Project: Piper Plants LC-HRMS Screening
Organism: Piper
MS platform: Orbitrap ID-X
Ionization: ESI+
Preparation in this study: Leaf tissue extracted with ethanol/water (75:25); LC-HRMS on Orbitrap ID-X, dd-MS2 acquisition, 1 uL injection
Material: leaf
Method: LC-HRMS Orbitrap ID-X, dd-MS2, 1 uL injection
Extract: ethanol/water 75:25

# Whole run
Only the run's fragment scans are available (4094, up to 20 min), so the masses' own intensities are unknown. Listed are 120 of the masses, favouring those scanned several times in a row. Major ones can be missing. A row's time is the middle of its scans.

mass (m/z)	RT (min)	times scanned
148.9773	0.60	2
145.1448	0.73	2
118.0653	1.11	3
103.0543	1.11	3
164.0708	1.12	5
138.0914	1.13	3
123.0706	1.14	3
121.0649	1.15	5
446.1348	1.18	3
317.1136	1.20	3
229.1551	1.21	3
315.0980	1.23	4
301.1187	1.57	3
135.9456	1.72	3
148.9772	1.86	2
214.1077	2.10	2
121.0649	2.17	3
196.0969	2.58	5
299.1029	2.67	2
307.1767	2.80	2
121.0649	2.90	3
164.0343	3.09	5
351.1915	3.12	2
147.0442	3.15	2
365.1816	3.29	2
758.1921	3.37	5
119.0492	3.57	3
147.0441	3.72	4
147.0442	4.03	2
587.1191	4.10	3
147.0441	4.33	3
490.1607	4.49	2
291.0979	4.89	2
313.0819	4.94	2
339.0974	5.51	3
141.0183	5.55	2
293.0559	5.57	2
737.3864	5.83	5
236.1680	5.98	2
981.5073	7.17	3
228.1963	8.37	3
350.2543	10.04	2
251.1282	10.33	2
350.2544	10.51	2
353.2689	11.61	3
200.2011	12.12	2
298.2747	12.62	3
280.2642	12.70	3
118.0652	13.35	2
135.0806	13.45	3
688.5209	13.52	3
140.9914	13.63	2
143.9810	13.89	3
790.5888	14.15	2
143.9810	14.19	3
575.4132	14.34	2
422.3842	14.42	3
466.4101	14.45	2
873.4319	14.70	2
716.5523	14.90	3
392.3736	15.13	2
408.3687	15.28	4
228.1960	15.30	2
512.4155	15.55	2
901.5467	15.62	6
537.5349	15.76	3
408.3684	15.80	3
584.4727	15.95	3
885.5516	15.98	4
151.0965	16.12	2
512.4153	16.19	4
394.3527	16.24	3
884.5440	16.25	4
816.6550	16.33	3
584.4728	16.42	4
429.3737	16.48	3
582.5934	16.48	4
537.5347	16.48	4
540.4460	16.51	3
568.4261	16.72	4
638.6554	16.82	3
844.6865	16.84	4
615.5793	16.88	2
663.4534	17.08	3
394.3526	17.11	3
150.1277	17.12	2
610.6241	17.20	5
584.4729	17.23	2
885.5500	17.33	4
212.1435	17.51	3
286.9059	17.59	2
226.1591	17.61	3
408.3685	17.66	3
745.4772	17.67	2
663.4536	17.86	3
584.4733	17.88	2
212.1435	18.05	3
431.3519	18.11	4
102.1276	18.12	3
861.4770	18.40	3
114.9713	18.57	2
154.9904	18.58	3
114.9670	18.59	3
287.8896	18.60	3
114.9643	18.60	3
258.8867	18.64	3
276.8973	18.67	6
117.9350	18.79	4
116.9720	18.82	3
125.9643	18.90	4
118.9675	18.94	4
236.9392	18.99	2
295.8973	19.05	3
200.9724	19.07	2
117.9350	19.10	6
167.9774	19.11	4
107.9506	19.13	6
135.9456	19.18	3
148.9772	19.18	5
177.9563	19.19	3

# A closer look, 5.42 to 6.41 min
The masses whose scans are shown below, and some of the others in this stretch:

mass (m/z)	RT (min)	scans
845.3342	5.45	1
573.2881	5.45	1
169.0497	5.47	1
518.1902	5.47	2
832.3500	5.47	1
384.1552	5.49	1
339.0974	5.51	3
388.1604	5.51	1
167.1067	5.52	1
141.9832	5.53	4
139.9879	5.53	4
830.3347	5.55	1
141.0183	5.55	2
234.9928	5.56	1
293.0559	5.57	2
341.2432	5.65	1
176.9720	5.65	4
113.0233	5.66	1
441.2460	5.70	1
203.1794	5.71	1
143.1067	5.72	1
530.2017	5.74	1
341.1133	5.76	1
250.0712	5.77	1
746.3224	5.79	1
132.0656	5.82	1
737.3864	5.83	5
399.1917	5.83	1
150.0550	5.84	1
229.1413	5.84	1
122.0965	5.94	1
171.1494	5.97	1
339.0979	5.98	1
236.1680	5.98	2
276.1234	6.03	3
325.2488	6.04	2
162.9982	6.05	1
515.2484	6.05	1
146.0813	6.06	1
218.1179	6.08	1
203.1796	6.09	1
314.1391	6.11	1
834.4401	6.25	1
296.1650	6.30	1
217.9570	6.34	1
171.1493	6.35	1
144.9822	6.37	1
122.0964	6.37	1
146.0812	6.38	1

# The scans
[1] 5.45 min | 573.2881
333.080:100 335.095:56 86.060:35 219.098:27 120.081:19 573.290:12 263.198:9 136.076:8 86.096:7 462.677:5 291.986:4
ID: By mass alone: 136.076 C8H10NO+, 120.081 C8H10N+, 86.096 C5H12N+, 86.060 C4H8NO+. No confident formula. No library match.

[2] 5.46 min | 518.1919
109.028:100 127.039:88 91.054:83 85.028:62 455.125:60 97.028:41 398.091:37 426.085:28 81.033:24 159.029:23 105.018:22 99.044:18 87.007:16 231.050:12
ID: By mass alone: 159.029 C6H7O5+, 127.039 C6H7O3+, 109.028 C6H5O2+, 105.018 C3H5O4+, 99.044 C5H7O2+, 97.028 C5H5O2+, 91.054 C7H7+, 87.007 C3H3O3+, 85.028 C4H5O2+, 81.033 C5H5O+. Ranked ion formulas (unconfirmed): C28H28N3O7+ 0.19. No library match.

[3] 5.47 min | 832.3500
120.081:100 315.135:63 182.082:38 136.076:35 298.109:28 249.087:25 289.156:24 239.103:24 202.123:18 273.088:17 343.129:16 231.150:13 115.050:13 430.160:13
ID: By mass alone: 136.076 C8H10NO+, 120.081 C8H10N+, 115.050 C4H7N2O2+. No confident formula. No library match.

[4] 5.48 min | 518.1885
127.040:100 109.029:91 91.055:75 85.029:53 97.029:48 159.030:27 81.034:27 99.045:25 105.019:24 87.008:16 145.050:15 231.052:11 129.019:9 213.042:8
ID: Ion C22H32NO13+, likely [M+NH4]+ of C22H28O13; structure open.
Annotated peaks: m/z 231.052 C12H9NO4+•; m/z 159.030 C6H7O5+; m/z 145.050 C6H9O4+; m/z 129.019 C5H5O4+; m/z 127.040 C6H7O3+; m/z 109.029 C6H5O2+; m/z 105.019 C3H5O4+; m/z 99.045 C5H7O2+; m/z 97.029 C5H5O2+; m/z 91.055 C7H7+; m/z 87.008 C3H3O3+; m/z 85.029 C4H5O2+; m/z 81.034 C5H5O+

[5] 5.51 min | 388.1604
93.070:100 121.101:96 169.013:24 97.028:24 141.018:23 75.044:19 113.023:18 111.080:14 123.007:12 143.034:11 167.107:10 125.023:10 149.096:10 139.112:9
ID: Ion C17H26NO9+, likely [M+NH4]+ of C17H22O9; structure open.
Annotated peaks: m/z 169.013 C7H5O5+; m/z 167.107 C10H15O2+; m/z 149.096 C10H13O+; m/z 143.034 C6H7O4+; m/z 141.018 C6H5O4+; m/z 139.112 C9H15O+; m/z 125.023 C6H5O3+; m/z 121.101 C9H13+; m/z 113.023 C5H5O3+; m/z 111.080 C7H11O+; m/z 97.028 C5H5O2+; m/z 93.070 C7H9+; m/z 75.044 C3H7O2+

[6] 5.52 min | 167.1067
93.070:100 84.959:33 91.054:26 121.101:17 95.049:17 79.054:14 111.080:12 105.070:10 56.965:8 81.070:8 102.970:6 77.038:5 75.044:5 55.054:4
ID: Ion C10H15O2+, likely [M+H]+ of C10H14O2; structure open.
Annotated peaks: m/z 121.101 C9H13+; m/z 111.080 C7H11O+; m/z 105.070 C8H9+; m/z 95.049 C6H7O+; m/z 93.070 C7H9+; m/z 91.054 C7H7+; m/z 81.070 C6H9+; m/z 79.054 C6H7+; m/z 77.038 C6H5+; m/z 75.044 C3H7O2+; m/z 55.054 C4H7+

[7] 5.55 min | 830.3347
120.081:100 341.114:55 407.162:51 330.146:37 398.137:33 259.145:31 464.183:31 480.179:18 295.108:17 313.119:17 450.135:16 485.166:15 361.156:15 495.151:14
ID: By mass alone: 120.081 C8H10N+. No confident formula. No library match.

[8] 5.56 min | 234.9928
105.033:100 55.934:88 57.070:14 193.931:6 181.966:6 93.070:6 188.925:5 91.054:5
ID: No confident formula. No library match.

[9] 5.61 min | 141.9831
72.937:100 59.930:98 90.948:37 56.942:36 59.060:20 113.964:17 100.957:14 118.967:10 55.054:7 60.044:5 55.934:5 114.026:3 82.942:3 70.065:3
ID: Likely inorganic or metal-containing ion.

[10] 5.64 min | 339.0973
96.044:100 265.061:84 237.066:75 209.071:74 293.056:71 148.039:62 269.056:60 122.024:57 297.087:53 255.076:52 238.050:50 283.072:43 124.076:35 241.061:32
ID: Ion C18H15N2O5+, likely [M+H]+ of C18H14N2O5; structure open.
Annotated peaks: m/z 297.087 C16H13N2O4+; m/z 293.056 C16H9N2O4+; m/z 283.072 C15H11N2O4+; m/z 269.056 C14H9N2O4+; m/z 265.061 C15H9N2O3+; m/z 255.076 C14H11N2O3+; m/z 241.061 C13H9N2O3+; m/z 238.050 C14H8NO3+; m/z 237.066 C14H9N2O2+; m/z 209.071 C13H9N2O+; m/z 148.039 C8H6NO2+; m/z 122.024 C6H4NO2+; m/z 96.044 C5H6NO+

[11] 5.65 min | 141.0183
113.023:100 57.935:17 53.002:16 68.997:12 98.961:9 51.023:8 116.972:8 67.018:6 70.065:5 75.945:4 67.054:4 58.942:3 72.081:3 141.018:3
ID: Ion C6H5O4+, likely [M+H]+ of C6H4O4; structure open. A better scan would help confirm this.
Annotated peaks: m/z 141.018 C6H5O4+ (precursor); m/z 113.023 C5H5O3+; m/z 68.997 C3HO2+; m/z 67.018 C4H3O+; m/z 53.002 C3HO+; m/z 51.023 C4H3+
Structure candidates for C6H4O4 [M+H]+, most likely first: 24% 3,5-dihydroxycyclohexa-3,5-diene-1,2-dione, O=C1C=C(O)C=C(O)C1=O; 4% Plantarone, O=c1cc2oc(c1)OOC2; 4% Coumalic acid, O=C(O)c1ccc(=O)oc1; 68% none of these

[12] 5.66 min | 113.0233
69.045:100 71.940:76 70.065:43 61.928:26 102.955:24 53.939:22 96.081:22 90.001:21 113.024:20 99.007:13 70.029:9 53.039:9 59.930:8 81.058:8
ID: By mass alone: 53.039 C4H5+. No confident formula. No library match.

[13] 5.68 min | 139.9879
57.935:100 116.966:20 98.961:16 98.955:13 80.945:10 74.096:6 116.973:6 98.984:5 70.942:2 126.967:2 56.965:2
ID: Likely inorganic or metal-containing ion.

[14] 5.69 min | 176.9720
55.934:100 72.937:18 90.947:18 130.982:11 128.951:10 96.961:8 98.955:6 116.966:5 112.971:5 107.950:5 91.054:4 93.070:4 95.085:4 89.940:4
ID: Likely inorganic or metal-containing ion.

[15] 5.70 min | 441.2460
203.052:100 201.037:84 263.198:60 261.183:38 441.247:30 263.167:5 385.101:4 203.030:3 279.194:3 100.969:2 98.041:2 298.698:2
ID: Ion C21H38NaO8+, likely [M+Na]+ of C21H38O8; structure open.
Annotated peaks: m/z 441.247 C21H38NaO8+ (precursor); m/z 263.198 C15H28NaO2+; m/z 261.183 C15H26NaO2+; m/z 203.052 C6H12NaO6+; m/z 201.037 C6H10NaO6+

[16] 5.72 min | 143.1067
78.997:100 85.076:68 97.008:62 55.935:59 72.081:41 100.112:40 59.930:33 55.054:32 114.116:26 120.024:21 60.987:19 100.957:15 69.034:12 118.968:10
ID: Composition C8H15O2+; not identified further. Some main peaks are unassigned, so the spectrum may be mixed.

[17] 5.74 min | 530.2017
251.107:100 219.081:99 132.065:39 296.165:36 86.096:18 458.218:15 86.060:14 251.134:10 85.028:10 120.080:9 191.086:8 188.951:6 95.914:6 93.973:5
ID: By mass alone: 132.065 C5H10NO3+, 120.080 C8H10N+, 86.096 C5H12N+, 86.060 C4H8NO+, 85.028 C4H5O2+. No confident formula. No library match.

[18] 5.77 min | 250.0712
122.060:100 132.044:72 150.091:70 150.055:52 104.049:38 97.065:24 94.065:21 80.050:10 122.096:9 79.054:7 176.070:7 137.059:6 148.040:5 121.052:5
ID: Ion C12H12NO5+, likely [M+H]+ of C12H11NO5; structure open.
Annotated peaks: m/z 176.070 C10H10NO2+; m/z 150.091 C9H12NO+; m/z 150.055 C8H8NO2+; m/z 148.040 C8H6NO2+; m/z 137.059 C8H9O2+; m/z 132.044 C8H6NO+; m/z 122.060 C7H8NO+; m/z 104.049 C7H6N+; m/z 97.065 C6H9O+; m/z 94.065 C6H8N+; m/z 80.050 C5H6N+; m/z 79.054 C6H7+
Structure candidates for C12H11NO5 [M+H]+, most likely first: 16% methyl 3-oxo-3-(3-oxo-1,4-benzoxazin-4-yl)propanoate, COC(=O)CC(=O)N1C(=O)COc2ccccc21; 84% none of these

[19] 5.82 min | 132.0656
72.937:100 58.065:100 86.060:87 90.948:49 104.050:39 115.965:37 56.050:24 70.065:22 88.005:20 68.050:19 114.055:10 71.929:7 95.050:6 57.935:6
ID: Ion C5H10NO3+, likely [M+H]+ of C5H9NO3; structure open.
Annotated peaks: m/z 114.055 C5H8NO2+; m/z 86.060 C4H8NO+; m/z 70.065 C4H8N+; m/z 68.050 C4H6N+; m/z 58.065 C3H8N+; m/z 56.050 C3H6N+

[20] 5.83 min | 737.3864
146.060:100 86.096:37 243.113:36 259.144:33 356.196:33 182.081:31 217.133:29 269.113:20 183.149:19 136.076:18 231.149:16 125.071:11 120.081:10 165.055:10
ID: By mass alone: 136.076 C8H10NO+, 125.071 C6H9N2O+, 120.081 C8H10N+, 86.096 C5H12N+. No confident formula. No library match.

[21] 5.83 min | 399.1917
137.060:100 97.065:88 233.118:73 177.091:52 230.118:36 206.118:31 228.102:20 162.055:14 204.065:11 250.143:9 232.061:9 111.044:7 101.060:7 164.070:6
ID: Ion C22H27N2O5+, likely [M+H]+ of C22H26N2O5; structure open. Class: Benzene and substituted derivatives.
Annotated peaks: m/z 250.143 C14H20NO3+; m/z 233.118 C14H17O3+; m/z 232.061 C12H10NO4+; m/z 230.118 C14H16NO2+; m/z 228.102 C14H14NO2+; m/z 206.118 C12H16NO2+; m/z 204.065 C11H10NO3+; m/z 177.091 C11H13O2+; m/z 164.070 C9H10NO2+; m/z 162.055 C9H8NO2+; m/z 137.060 C8H9O2+; m/z 111.044 C6H7O2+; m/z 101.060 C5H9O2+; m/z 97.065 C6H9O+

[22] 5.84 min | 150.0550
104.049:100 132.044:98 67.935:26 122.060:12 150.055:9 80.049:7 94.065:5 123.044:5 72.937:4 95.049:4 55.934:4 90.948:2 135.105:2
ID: Ion C8H8NO2+, likely [M+H]+ of C8H7NO2; structure open.
Annotated peaks: m/z 150.055 C8H8NO2+ (precursor); m/z 132.044 C8H6NO+; m/z 123.044 C7H7O2+; m/z 122.060 C7H8NO+; m/z 104.049 C7H6N+; m/z 95.049 C6H7O+; m/z 94.065 C6H8N+; m/z 80.049 C5H6N+
Structure candidates for C8H7NO2 [M+H]+, most likely first: 17% 5,6-Dihydroxyindole, Oc1cc2cc[nH]c2cc1O; 4% 3H-indole-2,3-diol, OC1=Nc2ccccc2C1O; 79% none of these

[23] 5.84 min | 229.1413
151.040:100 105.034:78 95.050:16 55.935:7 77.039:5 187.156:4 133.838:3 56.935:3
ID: Composition C10H22NaO4+; not identified further. Another ion of the same compound would help confirm this. Some main peaks are unassigned, so the spectrum may be mixed.

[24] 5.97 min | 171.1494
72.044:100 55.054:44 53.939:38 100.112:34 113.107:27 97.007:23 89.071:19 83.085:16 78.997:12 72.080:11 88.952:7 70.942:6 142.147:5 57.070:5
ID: Ion C9H19N2O+, likely [M+H]+ of C9H18N2O; structure open.
Annotated peaks: m/z 113.107 C6H13N2+; m/z 100.112 C6H14N+; m/z 89.071 C3H9N2O+; m/z 83.085 C6H11+; m/z 72.080 C4H10N+; m/z 72.044 C3H6NO+; m/z 57.070 C4H9+; m/z 55.054 C4H7+
Structure candidates for C9H18N2O [M+H]+, most likely first: 36% 3-Cyclohexyl-1,1-dimethylurea, CN(C)C(=O)NC1CCCCC1; 64% none of these

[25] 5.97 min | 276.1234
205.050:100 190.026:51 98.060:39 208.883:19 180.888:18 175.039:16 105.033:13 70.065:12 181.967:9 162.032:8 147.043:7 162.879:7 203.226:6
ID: Ion C15H18NO4+, likely [M+H]+ of C15H17NO4; structure open.
Annotated peaks: m/z 205.050 C11H9O4+; m/z 190.026 C10H6O4+•; m/z 175.039 C10H7O3+; m/z 147.043 C9H7O2+; m/z 105.033 C7H5O+; m/z 98.060 C5H8NO+; m/z 70.065 C4H8N+
Structure candidates for C15H17NO4 [M+H]+, most likely first: 20% COc1cc2c(cc1C=CC(=O)N1CCCC1)OCO2; 5% COc1cc(C=CC(=O)N2CCCC2)cc2c1OCO2; 75% none of these

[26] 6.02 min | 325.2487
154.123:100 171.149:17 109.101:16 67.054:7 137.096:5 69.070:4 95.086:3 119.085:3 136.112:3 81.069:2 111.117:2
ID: Ion C18H33N2O3+, likely [M+H]+ of C18H32N2O3; structure open.
Annotated peaks: m/z 171.149 C9H19N2O+; m/z 154.123 C9H16NO+; m/z 137.096 C9H13O+; m/z 109.101 C8H13+; m/z 69.070 C5H9+; m/z 67.054 C5H7+

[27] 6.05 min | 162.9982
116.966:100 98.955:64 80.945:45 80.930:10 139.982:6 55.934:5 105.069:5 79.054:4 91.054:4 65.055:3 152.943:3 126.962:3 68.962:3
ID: Likely inorganic or metal-containing ion.

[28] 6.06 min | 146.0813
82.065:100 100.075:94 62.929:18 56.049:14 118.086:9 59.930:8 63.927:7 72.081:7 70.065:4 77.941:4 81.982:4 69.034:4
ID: Ion C6H12NO3+, likely [M+H]+ of C6H11NO3; structure open. Class: Carboxylic acids and derivatives.
Annotated peaks: m/z 118.086 C5H12NO2+; m/z 100.075 C5H10NO+; m/z 82.065 C5H8N+; m/z 72.081 C4H10N+; m/z 70.065 C4H8N+; m/z 56.049 C3H6N+
Structure candidates for C6H11NO3 [M+H]+, most likely first: 37% CN1CC(O)CC1C(=O)O; 7% O=C(O)C1CCC(O)CN1; 4% (4-hydroxy-1-methylpyrrolidin-2-yl) formate, CN1CC(O)CC1OC=O; 52% none of these

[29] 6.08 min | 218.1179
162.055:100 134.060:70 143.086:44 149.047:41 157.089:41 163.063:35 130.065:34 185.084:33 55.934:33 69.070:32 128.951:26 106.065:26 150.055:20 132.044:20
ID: Composition C13H16NO2+; not identified further.
Annotated peaks: m/z 185.084 C12H11NO+•; m/z 163.063 C9H9NO2+•; m/z 162.055 C9H8NO2+; m/z 157.089 C11H11N+•; m/z 150.055 C8H8NO2+; m/z 149.047 C8H7NO2+•; m/z 143.086 C11H11+; m/z 134.060 C8H8NO+; m/z 132.044 C8H6NO+; m/z 130.065 C9H8N+; m/z 106.065 C7H8N+; m/z 69.070 C5H9+

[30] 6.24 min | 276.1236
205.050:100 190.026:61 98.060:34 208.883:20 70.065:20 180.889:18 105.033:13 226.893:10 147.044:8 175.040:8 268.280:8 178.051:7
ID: Ion C15H18NO4+, likely [M+H]+ of C15H17NO4; structure open.
Annotated peaks: m/z 205.050 C11H9O4+; m/z 190.026 C10H6O4+•; m/z 175.040 C10H7O3+; m/z 147.044 C9H7O2+; m/z 105.033 C7H5O+; m/z 98.060 C5H8NO+; m/z 70.065 C4H8N+
Structure candidates for C15H17NO4 [M+H]+, most likely first: 20% COc1cc2c(cc1C=CC(=O)N1CCCC1)OCO2; 5% COc1cc(C=CC(=O)N2CCCC2)cc2c1OCO2; 75% none of these

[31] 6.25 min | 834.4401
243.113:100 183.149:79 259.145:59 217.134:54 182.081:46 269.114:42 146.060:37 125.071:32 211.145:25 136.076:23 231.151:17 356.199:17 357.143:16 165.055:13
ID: By mass alone: 136.076 C8H10NO+, 125.071 C6H9N2O+. No confident formula. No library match.

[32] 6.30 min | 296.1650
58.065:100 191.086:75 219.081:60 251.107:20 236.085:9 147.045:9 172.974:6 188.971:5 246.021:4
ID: Ion C19H22NO2+, likely [M]+ of C19H22NO2; structure open. Class: Aporphines.
Annotated peaks: m/z 251.107 C17H15O2+; m/z 219.081 C16H11O+; m/z 191.086 C15H11+; m/z 147.045 C9H7O2+; m/z 58.065 C3H8N+
Structure candidates for C19H22NO2 [M]+, most likely first: 14% COc1ccc2c(c1O)-c1cccc3c1C(C2)[N+](C)(C)CC3; 12% COc1cc2c3c(c1O)-c1ccccc1CC3[N+](C)(C)CC2 (in silico); 8% Annonamine, COc1c(O)cc2c3c1-c1ccccc1CC3[N+](C)(C)CC2; 66% none of these

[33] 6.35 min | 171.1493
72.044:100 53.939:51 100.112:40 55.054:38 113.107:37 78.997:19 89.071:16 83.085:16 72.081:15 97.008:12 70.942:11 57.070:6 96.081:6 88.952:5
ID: Ion C9H19N2O+, likely [M+H]+ of C9H18N2O; structure open.
Annotated peaks: m/z 113.107 C6H13N2+; m/z 100.112 C6H14N+; m/z 96.081 C6H10N+; m/z 89.071 C3H9N2O+; m/z 83.085 C6H11+; m/z 72.081 C4H10N+; m/z 72.044 C3H6NO+; m/z 57.070 C4H9+; m/z 55.054 C4H7+
Structure candidates for C9H18N2O [M+H]+, most likely first: 36% 3-Cyclohexyl-1,1-dimethylurea, CN(C)C(=O)NC1CCCCC1; 64% none of these

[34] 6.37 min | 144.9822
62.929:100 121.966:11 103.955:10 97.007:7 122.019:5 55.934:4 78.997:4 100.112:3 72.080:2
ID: Likely inorganic or metal-containing ion.

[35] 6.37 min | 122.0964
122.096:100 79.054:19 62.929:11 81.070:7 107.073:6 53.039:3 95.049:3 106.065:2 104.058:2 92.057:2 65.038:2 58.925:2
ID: Composition C8H12N+; not identified further. Class: Pyridines and derivatives.
Annotated peaks: m/z 122.096 C8H12N+ (precursor); m/z 107.073 C7H9N+•; m/z 106.065 C7H8N+; m/z 81.070 C6H9+; m/z 79.054 C6H7+; m/z 65.038 C5H5+; m/z 53.039 C4H5+

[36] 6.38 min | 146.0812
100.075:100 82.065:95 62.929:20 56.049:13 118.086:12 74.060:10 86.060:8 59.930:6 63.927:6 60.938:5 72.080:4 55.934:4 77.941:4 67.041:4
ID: Ion C6H12NO3+, likely [M+H]+ of C6H11NO3; structure open. Class: Carboxylic acids and derivatives.
Annotated peaks: m/z 118.086 C5H12NO2+; m/z 100.075 C5H10NO+; m/z 86.060 C4H8NO+; m/z 82.065 C5H8N+; m/z 74.060 C3H8NO+; m/z 72.080 C4H10N+; m/z 56.049 C3H6N+
Structure candidates for C6H11NO3 [M+H]+, most likely first: 37% CN1CC(O)CC1C(=O)O; 7% O=C(O)C1CCC(O)CN1; 4% (4-hydroxy-1-methylpyrrolidin-2-yl) formate, CN1CC(O)CC1OC=O; 52% none of these

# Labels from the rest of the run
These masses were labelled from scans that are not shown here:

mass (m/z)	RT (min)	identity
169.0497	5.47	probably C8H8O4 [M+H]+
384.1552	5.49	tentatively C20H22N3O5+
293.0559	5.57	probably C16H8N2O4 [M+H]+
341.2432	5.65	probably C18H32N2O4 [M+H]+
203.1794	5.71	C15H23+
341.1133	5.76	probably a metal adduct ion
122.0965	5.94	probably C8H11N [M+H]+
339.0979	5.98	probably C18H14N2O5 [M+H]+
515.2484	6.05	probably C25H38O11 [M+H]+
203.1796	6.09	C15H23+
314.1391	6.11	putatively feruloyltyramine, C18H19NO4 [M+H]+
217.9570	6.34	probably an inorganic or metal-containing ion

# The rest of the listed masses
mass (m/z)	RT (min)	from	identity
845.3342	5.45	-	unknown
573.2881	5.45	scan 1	unknown
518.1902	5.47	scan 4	probably C22H28O13 [M+NH4]+
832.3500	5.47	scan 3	unknown
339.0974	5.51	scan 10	probably C18H14N2O5 [M+H]+
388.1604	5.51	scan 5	probably C17H22O9 [M+NH4]+
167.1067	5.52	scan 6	probably C10H14O2 [M+H]+
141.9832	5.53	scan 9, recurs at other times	probably an inorganic or metal-containing ion (perhaps background, or a peak's tail)
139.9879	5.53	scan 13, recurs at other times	probably an inorganic or metal-containing ion (perhaps background, or a peak's tail)
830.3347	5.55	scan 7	unknown
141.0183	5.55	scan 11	probably C6H4O4 [M+H]+
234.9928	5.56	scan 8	unknown
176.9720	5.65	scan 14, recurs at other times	probably an inorganic or metal-containing ion (perhaps background, or a peak's tail)
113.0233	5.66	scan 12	unknown
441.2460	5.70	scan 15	probably C21H38O8 [M+Na]+
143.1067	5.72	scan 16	probably C8H15O2+ (the spectrum may be mixed)
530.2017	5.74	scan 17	unknown
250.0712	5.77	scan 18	probably C12H11NO5 [M+H]+
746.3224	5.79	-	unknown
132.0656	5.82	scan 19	probably C5H9NO3 [M+H]+
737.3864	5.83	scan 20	unknown
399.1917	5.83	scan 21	probably C22H26N2O5 [M+H]+
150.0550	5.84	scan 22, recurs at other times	probably C8H7NO2 [M+H]+ (perhaps background, or a peak's tail)
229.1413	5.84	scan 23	probably C10H22NaO4+ (the spectrum may be mixed)
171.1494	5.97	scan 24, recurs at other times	probably C9H18N2O [M+H]+ (perhaps background, or a peak's tail)
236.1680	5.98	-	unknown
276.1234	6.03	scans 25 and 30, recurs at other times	probably C15H17NO4 [M+H]+ (perhaps background, or a peak's tail)
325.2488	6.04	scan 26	probably C18H32N2O3 [M+H]+
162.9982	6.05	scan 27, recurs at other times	probably an inorganic or metal-containing ion (perhaps background, or a peak's tail)
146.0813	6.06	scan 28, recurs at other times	probably C6H11NO3 [M+H]+ (perhaps background, or a peak's tail)
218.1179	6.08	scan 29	C13H16NO2+
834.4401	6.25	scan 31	unknown
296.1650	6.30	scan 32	probably C19H22NO2 [M]+
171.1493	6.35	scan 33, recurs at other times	probably C9H18N2O [M+H]+ (perhaps background, or a peak's tail)
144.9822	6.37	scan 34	probably an inorganic or metal-containing ion
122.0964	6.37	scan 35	C8H12N+
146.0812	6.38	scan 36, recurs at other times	probably C6H11NO3 [M+H]+ (perhaps background, or a peak's tail)